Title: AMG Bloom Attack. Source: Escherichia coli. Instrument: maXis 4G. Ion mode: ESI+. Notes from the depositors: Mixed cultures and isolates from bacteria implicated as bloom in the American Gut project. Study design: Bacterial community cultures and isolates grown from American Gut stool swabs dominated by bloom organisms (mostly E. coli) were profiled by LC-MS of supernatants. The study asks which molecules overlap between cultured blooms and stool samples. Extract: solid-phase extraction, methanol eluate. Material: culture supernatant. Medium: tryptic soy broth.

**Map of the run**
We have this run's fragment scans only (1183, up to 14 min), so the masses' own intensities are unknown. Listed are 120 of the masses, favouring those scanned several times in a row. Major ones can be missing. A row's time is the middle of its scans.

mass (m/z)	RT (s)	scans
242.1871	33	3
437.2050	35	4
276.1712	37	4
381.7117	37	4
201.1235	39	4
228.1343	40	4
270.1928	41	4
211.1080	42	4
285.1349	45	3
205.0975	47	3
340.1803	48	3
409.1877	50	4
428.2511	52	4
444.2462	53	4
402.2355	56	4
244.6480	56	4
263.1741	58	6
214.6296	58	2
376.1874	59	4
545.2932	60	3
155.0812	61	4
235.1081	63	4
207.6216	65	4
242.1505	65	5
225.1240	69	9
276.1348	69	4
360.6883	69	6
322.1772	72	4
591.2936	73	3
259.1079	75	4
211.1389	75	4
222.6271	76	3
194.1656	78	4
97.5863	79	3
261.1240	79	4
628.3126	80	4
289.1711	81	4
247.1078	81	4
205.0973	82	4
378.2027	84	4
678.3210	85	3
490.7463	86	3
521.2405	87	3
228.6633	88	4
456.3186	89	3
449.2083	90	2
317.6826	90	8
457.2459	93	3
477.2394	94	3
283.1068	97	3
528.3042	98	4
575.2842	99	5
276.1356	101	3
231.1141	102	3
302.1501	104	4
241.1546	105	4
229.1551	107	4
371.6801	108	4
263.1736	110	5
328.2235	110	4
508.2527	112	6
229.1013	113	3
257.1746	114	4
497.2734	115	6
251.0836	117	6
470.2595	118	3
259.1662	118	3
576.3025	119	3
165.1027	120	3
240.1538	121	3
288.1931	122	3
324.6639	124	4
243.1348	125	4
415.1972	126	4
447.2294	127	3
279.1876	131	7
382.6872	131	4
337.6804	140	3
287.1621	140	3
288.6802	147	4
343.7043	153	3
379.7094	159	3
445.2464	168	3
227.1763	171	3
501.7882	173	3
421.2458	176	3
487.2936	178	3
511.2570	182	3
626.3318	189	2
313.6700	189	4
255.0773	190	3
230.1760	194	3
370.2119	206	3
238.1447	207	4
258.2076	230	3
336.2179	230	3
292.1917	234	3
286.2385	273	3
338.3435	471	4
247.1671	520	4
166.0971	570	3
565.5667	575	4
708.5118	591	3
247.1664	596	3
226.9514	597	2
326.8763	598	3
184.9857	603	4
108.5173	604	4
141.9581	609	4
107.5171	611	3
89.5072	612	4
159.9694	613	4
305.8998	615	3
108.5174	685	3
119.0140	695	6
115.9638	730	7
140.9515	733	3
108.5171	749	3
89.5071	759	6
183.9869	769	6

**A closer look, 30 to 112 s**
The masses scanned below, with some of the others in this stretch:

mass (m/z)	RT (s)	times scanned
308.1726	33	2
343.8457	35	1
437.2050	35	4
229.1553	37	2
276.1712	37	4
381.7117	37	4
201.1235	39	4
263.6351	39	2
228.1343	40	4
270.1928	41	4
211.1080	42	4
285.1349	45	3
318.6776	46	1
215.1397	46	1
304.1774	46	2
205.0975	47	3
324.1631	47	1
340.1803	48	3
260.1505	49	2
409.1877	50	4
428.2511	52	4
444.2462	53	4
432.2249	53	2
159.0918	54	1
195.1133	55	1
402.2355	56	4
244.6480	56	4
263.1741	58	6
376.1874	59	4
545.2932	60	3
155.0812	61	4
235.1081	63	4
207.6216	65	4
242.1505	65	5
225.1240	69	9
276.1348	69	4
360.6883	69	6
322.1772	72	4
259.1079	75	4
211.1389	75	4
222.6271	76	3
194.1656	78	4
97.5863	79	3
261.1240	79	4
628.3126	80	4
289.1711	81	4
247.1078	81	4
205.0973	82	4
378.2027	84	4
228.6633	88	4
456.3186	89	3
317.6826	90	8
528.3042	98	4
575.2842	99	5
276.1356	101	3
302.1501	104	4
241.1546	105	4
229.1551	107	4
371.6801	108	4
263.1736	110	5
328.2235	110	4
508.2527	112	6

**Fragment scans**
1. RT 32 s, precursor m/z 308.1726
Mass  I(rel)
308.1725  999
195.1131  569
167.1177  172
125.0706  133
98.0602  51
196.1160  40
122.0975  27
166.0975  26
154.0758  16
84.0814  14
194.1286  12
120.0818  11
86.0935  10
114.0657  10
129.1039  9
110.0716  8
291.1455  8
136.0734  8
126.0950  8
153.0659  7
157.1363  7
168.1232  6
Assigned product ions: 195.1131 C10H15N2O2+, 167.1177 C9H15N2O+, 125.0706 C6H9N2O+, 98.0602 C5H8NO+. C14H22N5O3+; most likely C14H21N5O3 as [M+H]+. No structure assigned.

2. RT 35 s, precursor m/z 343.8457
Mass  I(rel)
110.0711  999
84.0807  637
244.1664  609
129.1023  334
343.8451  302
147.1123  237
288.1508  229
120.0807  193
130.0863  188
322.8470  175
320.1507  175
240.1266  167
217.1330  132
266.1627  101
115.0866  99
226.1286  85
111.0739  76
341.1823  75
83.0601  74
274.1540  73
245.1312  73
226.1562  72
Low-mass fragments fit 120.0807 C8H10N+, 115.0866 C5H11N2O+, 110.0711 C5H8N3+, 84.0807 C5H10N+, 83.0601 C4H7N2+. Often a marker: 120.0807 (phenylalanine immonium), 110.0711 (histidine immonium), 84.0807 (lysine or pipecolate immonium); isomers are possible.

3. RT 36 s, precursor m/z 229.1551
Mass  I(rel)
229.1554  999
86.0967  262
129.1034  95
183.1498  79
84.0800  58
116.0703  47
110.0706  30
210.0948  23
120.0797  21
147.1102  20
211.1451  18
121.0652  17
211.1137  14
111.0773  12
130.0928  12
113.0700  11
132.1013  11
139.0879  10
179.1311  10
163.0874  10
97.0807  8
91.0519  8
Fragment formulas: 183.1498 C10H19N2O+, 116.0703 C5H10NO2+, 86.0967 C5H12N+, 84.0800 C5H10N+. C11H21N2O3+; most likely C11H20N2O3 as [M+H]+. No structure assigned. Class: Carboxylic acids and derivatives.

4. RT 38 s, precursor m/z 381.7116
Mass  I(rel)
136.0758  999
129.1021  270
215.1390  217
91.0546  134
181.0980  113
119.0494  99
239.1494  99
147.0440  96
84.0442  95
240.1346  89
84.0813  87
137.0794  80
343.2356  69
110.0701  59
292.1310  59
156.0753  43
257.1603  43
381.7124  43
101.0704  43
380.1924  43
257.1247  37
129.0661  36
Low-mass fragments fit 91.0546 C7H7+, 84.0813 C5H10N+, 84.0442 C4H6NO+.

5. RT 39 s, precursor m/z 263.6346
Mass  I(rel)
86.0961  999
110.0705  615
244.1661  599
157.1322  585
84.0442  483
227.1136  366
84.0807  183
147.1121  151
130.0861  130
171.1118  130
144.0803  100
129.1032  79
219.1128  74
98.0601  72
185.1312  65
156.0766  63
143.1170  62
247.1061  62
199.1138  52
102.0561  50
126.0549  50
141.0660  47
Unknown.

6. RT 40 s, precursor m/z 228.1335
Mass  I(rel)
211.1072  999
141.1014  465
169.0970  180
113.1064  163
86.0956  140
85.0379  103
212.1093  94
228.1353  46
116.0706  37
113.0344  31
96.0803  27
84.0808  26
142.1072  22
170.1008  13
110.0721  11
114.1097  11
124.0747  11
C10H18N3O3+; most likely C10H17N3O3 as [M+H]+. No structure assigned. Class: Carboxylic acids and derivatives.
Ranked candidates for C10H17N3O3 [M+H]+:
Cordycedipeptide A, CCC(C)C1NC(=O)C(CC(N)=O)NC1=O 0.39
CC(C)CC1NC(=O)C(CC(N)=O)NC1=O 0.20
other 0.41

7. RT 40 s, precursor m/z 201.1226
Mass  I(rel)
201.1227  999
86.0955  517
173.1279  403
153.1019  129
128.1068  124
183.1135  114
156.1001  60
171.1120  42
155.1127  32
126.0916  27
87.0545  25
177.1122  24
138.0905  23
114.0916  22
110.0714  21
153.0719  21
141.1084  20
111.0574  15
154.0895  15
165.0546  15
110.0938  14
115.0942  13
Precursor loses CO to 173.1279, CH3NO to 156.1001.

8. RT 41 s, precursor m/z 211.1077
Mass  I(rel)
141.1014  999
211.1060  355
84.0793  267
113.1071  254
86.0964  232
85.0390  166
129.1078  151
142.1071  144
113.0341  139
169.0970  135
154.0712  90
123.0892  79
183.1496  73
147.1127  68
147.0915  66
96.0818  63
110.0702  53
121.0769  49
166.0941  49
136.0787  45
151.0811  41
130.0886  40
Elutes with scan 6, and the two masses fit one molecule, C10H17N3O3, as [M+H]+ there and [M+H-NH3]+ here. That would make the ion C10H15N2O3+.
Ranked candidates for C10H14N2O3 [M+H]+:
1-acetyl-3-(2-methylpropylidene)piperazine-2,5-dione, CC(=O)N1CC(=O)NC(=CC(C)C)C1=O 0.11
other 0.89

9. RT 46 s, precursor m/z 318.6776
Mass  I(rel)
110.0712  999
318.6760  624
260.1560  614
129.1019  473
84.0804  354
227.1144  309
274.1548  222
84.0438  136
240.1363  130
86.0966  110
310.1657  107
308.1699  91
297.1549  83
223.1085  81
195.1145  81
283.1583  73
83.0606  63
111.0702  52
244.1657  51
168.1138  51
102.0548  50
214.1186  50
Low-mass fragments fit 110.0712 C5H8N3+, 86.0966 C5H12N+, 84.0804 C5H10N+, 84.0438 C4H6NO+, 83.0606 C4H7N2+. Often a marker: 110.0712 (histidine immonium), 84.0804 (lysine or pipecolate immonium); isomers are possible.

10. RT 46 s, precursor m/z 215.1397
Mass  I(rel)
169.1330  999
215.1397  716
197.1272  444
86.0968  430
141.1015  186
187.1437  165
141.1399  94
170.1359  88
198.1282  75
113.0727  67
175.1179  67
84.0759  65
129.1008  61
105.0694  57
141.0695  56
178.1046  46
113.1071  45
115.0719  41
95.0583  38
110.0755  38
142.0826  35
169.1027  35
C10H19N2O3+; most likely C10H18N2O3 as [M+H]+. No structure assigned. This scan alone may not settle the call.
Ranked candidates for C10H18N2O3 [M+H]+:
CC(C)CC1NC(=O)C(C(C)O)NC1=O 0.20
3-butan-2-yl-6-(1-hydroxyethyl)piperazine-2,5-dione, CCC(C)C1NC(=O)C(C(C)O)NC1=O (in silico) 0.09
CC(C)CC1NC(C(C)C(=O)O)NC1=O 0.03
other 0.68

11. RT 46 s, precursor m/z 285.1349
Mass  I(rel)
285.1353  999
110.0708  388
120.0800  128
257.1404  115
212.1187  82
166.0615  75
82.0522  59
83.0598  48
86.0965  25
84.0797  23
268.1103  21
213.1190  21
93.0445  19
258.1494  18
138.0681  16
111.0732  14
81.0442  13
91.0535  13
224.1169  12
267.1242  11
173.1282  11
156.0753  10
Assigned ions: 257.1404 C14H17N4O+, 212.1187 C13H14N3+, 120.0800 C8H10N+, 110.0708 C5H8N3+. [M+H]+ of C15H16N4O2; a weak lead is CYCLO(-HIS-PHE), O=C1NC(Cc2cnc[nH]2)C(=O)NC1Cc1ccccc1 or something close to it. Class: Carboxylic acids and derivatives.

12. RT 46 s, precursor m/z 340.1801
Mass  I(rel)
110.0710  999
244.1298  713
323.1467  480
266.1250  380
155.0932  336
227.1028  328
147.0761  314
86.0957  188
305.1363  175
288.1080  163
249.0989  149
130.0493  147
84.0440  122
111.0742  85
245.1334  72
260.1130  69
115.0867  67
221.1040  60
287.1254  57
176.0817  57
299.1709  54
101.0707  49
Low-mass fragments fit 130.0493 C5H8NO3+, 115.0867 C5H11N2O+, 110.0710 C5H8N3+, 86.0957 C5H12N+, 84.0440 C4H6NO+. Often a marker: 110.0710 (histidine immonium), 86.0957 (leucine or isoleucine immonium); isomers are possible.

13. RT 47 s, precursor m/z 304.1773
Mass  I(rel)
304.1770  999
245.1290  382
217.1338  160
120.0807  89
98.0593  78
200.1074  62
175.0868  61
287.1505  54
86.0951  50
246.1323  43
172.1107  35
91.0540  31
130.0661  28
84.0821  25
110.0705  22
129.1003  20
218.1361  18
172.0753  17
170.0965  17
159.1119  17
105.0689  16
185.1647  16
Peaks explained: 245.1290 C14H17N2O2+, 217.1338 C13H17N2O+, 200.1074 C13H14NO+, 175.0868 C10H11N2O+, 120.0807 C8H10N+, 98.0593 C5H8NO+. [M+H]+ of C15H21N5O2; probably N=C(N)NCCCC1NC(=O)C(Cc2ccccc2)NC1=O or a near isomer. Class: Carboxylic acids and derivatives.

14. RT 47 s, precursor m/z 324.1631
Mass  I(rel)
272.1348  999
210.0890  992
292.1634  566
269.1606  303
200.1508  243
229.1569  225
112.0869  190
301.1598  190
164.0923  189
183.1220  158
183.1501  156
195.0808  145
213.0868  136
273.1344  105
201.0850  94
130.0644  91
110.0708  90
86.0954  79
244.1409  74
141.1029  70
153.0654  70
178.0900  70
Low-mass fragments fit 141.1029 C7H13N2O+, 130.0644 C9H8N+, 110.0708 C5H8N3+.

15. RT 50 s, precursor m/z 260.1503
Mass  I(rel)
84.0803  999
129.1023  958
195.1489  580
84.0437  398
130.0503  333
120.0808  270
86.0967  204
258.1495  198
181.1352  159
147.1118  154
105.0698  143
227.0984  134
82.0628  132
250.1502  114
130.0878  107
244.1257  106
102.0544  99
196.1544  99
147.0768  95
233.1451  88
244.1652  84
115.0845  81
Best ion formula, uncertain: C13H18N5O+. The call may need more than this one scan.
Ranked candidates for C13H17N5O [M+H]+:
1,N6-Hydroxy-epoxyoctenal-adenine, CCCCCC(O)c1cnc2c3[nH]cnc3ncn12 0.50
other 0.50

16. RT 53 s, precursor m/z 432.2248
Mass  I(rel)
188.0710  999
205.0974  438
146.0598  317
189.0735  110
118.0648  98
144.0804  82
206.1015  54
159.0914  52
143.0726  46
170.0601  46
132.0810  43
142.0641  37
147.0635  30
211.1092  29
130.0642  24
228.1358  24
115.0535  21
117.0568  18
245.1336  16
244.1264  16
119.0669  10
Assigned product ions: 205.0974 C11H13N2O2+, 188.0710 C11H10NO2+, 159.0914 C10H11N2+, 146.0598 C9H8NO+, 144.0804 C10H10N+, 118.0648 C8H8N+. [M+H]+ of C21H29N5O5; a weak lead is CC(C)CC(NC(=O)C(N)CC(N)=O)C(=O)NC(Cc1c[nH]c2ccccc12)C(=O)O or something close to it. Class: Polypeptides.
Ranked candidates for C21H29N5O5 [M+H]+:
CC(C)CC(NC(=O)C(N)CC(N)=O)C(=O)NC(Cc1c[nH]c2ccccc12)C(=O)O 0.23
CCC(C)C(NC(=O)C(N)CC(N)=O)C(=O)NC(Cc1c[nH]c2ccccc12)C(=O)O 0.07
other 0.70

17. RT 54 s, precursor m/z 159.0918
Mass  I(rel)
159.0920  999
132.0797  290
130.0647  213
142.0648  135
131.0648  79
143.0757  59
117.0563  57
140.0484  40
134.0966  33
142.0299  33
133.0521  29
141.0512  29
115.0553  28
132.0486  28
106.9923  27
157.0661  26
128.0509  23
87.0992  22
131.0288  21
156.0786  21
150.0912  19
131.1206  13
The ion is C10H11N2+. This scan alone may not settle the call.

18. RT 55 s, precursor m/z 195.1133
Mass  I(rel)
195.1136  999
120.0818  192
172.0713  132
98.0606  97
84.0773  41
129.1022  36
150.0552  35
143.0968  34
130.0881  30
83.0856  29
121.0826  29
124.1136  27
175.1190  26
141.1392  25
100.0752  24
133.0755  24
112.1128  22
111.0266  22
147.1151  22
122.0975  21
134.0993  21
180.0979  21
Fragment formulas: 150.0552 C8H8NO2+, 129.1022 C6H13N2O+, 120.0818 C8H10N+, 98.0606 C5H8NO+. Best ion formula, uncertain: C10H15N2O2+.

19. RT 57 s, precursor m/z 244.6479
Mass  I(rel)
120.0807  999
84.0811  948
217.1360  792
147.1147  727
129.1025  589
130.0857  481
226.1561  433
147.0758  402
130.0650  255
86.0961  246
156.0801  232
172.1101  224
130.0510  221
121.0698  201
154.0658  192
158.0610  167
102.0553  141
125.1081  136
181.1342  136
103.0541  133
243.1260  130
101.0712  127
No annotation.

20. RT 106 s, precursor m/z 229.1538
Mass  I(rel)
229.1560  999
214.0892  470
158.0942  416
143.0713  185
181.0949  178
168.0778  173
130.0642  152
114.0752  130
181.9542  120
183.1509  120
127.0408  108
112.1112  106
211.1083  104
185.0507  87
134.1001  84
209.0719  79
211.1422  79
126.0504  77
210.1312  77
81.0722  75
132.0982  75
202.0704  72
Precursor loses H2O to 211.1422. Low-mass fragments fit 143.0713 C7H11O3+, 112.1112 C7H14N+.

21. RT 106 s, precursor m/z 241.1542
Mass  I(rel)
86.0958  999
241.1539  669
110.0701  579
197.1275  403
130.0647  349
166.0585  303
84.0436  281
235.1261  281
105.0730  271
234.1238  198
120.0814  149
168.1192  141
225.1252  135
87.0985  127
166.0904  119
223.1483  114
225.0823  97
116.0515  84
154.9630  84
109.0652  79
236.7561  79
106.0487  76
The ion is C12H21N2O3+. This scan alone may not settle the call.

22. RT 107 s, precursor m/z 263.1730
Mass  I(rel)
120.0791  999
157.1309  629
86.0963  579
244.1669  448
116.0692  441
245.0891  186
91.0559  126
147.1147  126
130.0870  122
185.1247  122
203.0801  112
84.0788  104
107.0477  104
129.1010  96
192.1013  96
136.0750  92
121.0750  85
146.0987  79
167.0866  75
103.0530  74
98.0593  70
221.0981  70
Precursor loses C6H6 to 185.1247. Low-mass fragments fit 130.0870 C6H12NO2+, 86.0963 C5H12N+. Often a marker: 86.0963 (leucine or isoleucine immonium); isomers are possible.

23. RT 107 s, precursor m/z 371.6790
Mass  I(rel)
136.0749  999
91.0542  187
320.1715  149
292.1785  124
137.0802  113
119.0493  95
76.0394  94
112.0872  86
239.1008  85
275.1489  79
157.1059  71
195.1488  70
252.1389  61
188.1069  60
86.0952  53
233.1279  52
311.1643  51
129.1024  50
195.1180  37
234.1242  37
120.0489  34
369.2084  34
Low-mass fragments fit 91.0542 C7H7+, 76.0394 C2H6NO2+. Often a marker: 91.0542 (benzyl or tropylium); isomers are possible.

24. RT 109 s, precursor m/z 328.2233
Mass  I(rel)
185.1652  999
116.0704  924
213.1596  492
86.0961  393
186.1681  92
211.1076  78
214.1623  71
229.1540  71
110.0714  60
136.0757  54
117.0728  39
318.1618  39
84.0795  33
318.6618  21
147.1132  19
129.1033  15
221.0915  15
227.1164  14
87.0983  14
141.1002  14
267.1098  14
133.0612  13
Fragments: 213.1596 C11H21N2O2+, 185.1652 C10H21N2O+, 116.0704 C5H10NO2+. C16H30N3O4+; most likely C16H29N3O4 as [M+H]+. No structure assigned. Class: Carboxylic acids and derivatives.
Ranked candidates for C16H29N3O4 [M+H]+:
Ile-Val-Pro, CCC(C)C(N)C(=O)NC(C(=O)N1CCCC1C(=O)O)C(C)C 0.10
Val-Ile-Pro, CCC(C)C(NC(=O)C(N)C(C)C)C(=O)N1CCCC1C(=O)O 0.08
Leu-Val-Pro, CC(C)CC(N)C(=O)NC(C(=O)N1CCCC1C(=O)O)C(C)C 0.06
Val-Leu-Pro, CC(C)CC(NC(=O)C(N)C(C)C)C(=O)N1CCCC1C(=O)O 0.04
other 0.72

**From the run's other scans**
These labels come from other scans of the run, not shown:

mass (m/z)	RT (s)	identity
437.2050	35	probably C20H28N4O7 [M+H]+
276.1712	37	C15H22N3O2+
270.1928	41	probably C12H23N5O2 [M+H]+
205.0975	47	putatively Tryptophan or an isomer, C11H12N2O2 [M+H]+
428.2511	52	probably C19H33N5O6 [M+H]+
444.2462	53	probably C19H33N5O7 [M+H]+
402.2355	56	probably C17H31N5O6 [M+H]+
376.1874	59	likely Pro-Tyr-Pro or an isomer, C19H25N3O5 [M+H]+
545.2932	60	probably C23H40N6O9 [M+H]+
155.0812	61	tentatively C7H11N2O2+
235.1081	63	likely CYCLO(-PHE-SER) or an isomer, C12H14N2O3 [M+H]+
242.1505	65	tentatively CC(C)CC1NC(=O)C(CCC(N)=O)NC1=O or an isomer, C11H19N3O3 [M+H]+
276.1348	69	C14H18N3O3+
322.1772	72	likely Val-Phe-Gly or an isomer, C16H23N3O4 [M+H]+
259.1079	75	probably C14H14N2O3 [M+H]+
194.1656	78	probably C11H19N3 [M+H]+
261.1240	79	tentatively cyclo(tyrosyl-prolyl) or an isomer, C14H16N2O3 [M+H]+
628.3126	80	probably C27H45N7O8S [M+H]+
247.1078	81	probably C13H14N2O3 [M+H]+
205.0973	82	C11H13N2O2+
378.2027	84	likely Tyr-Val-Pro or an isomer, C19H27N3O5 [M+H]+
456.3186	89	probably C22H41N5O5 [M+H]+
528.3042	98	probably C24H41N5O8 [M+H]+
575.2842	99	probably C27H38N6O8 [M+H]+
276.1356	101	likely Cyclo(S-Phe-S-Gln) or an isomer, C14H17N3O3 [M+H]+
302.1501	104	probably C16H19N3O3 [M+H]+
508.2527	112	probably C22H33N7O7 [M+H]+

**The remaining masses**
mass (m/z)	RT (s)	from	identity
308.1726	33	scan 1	probably C14H21N5O3 [M+H]+
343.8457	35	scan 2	no label
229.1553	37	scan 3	probably C11H20N2O3 [M+H]+
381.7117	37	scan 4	no label
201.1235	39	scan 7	no label
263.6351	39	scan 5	no label
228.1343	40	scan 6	probably C10H17N3O3 [M+H]+
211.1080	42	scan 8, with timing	probably [M+H-NH3]+ of the molecule that gives 228.1343 (C10H17N3O3)
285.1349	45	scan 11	tentatively CYCLO(-HIS-PHE) or an isomer, C15H16N4O2 [M+H]+
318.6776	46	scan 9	no label
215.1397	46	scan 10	probably C10H18N2O3 [M+H]+
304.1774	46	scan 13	likely N=C(N)NCCCC1NC(=O)C(Cc2ccccc2)NC1=O or an isomer, C15H21N5O2 [M+H]+
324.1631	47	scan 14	no label
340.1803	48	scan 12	no label
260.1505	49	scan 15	tentatively C13H18N5O+
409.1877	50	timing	probably [2M+H]+ of the molecule that gives 205.0975 (putatively Tryptophan or an isomer)
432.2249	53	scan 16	tentatively CC(C)CC(NC(=O)C(N)CC(N)=O)C(=O)NC(Cc1c[nH]c2ccccc12)C(=O)O or an isomer, C21H29N5O5 [M+H]+
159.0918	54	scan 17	probably C10H11N2+
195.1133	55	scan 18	tentatively C10H15N2O2+
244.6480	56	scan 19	no label
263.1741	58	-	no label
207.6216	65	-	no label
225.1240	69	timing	probably [M+H-NH3]+ of the molecule that gives 242.1505 (tentatively CC(C)CC1NC(=O)C(CCC(N)=O)NC1=O or an isomer)
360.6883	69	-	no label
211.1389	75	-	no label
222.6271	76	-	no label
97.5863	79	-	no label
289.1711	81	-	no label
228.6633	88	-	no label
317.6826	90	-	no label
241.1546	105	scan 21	probably C12H21N2O3+
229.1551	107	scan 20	no label
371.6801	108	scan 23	no label
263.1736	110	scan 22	no label
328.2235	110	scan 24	probably C16H29N3O4 [M+H]+

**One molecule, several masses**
- At 40 s, 2 masses probably come from one molecule, C10H17N3O3: 228.1343 [M+H]+ and 211.1080 [M+H-NH3]+.
- At 47 s, 2 masses probably come from one molecule, putatively Tryptophan or an isomer (C11H12N2O2): 205.0975 [M+H]+ and 409.1877 [2M+H]+.
- At 65 s, 2 masses probably come from one molecule, tentatively CC(C)CC1NC(=O)C(CCC(N)=O)NC1=O or an isomer (C11H19N3O3): 242.1505 [M+H]+ and 225.1240 [M+H-NH3]+.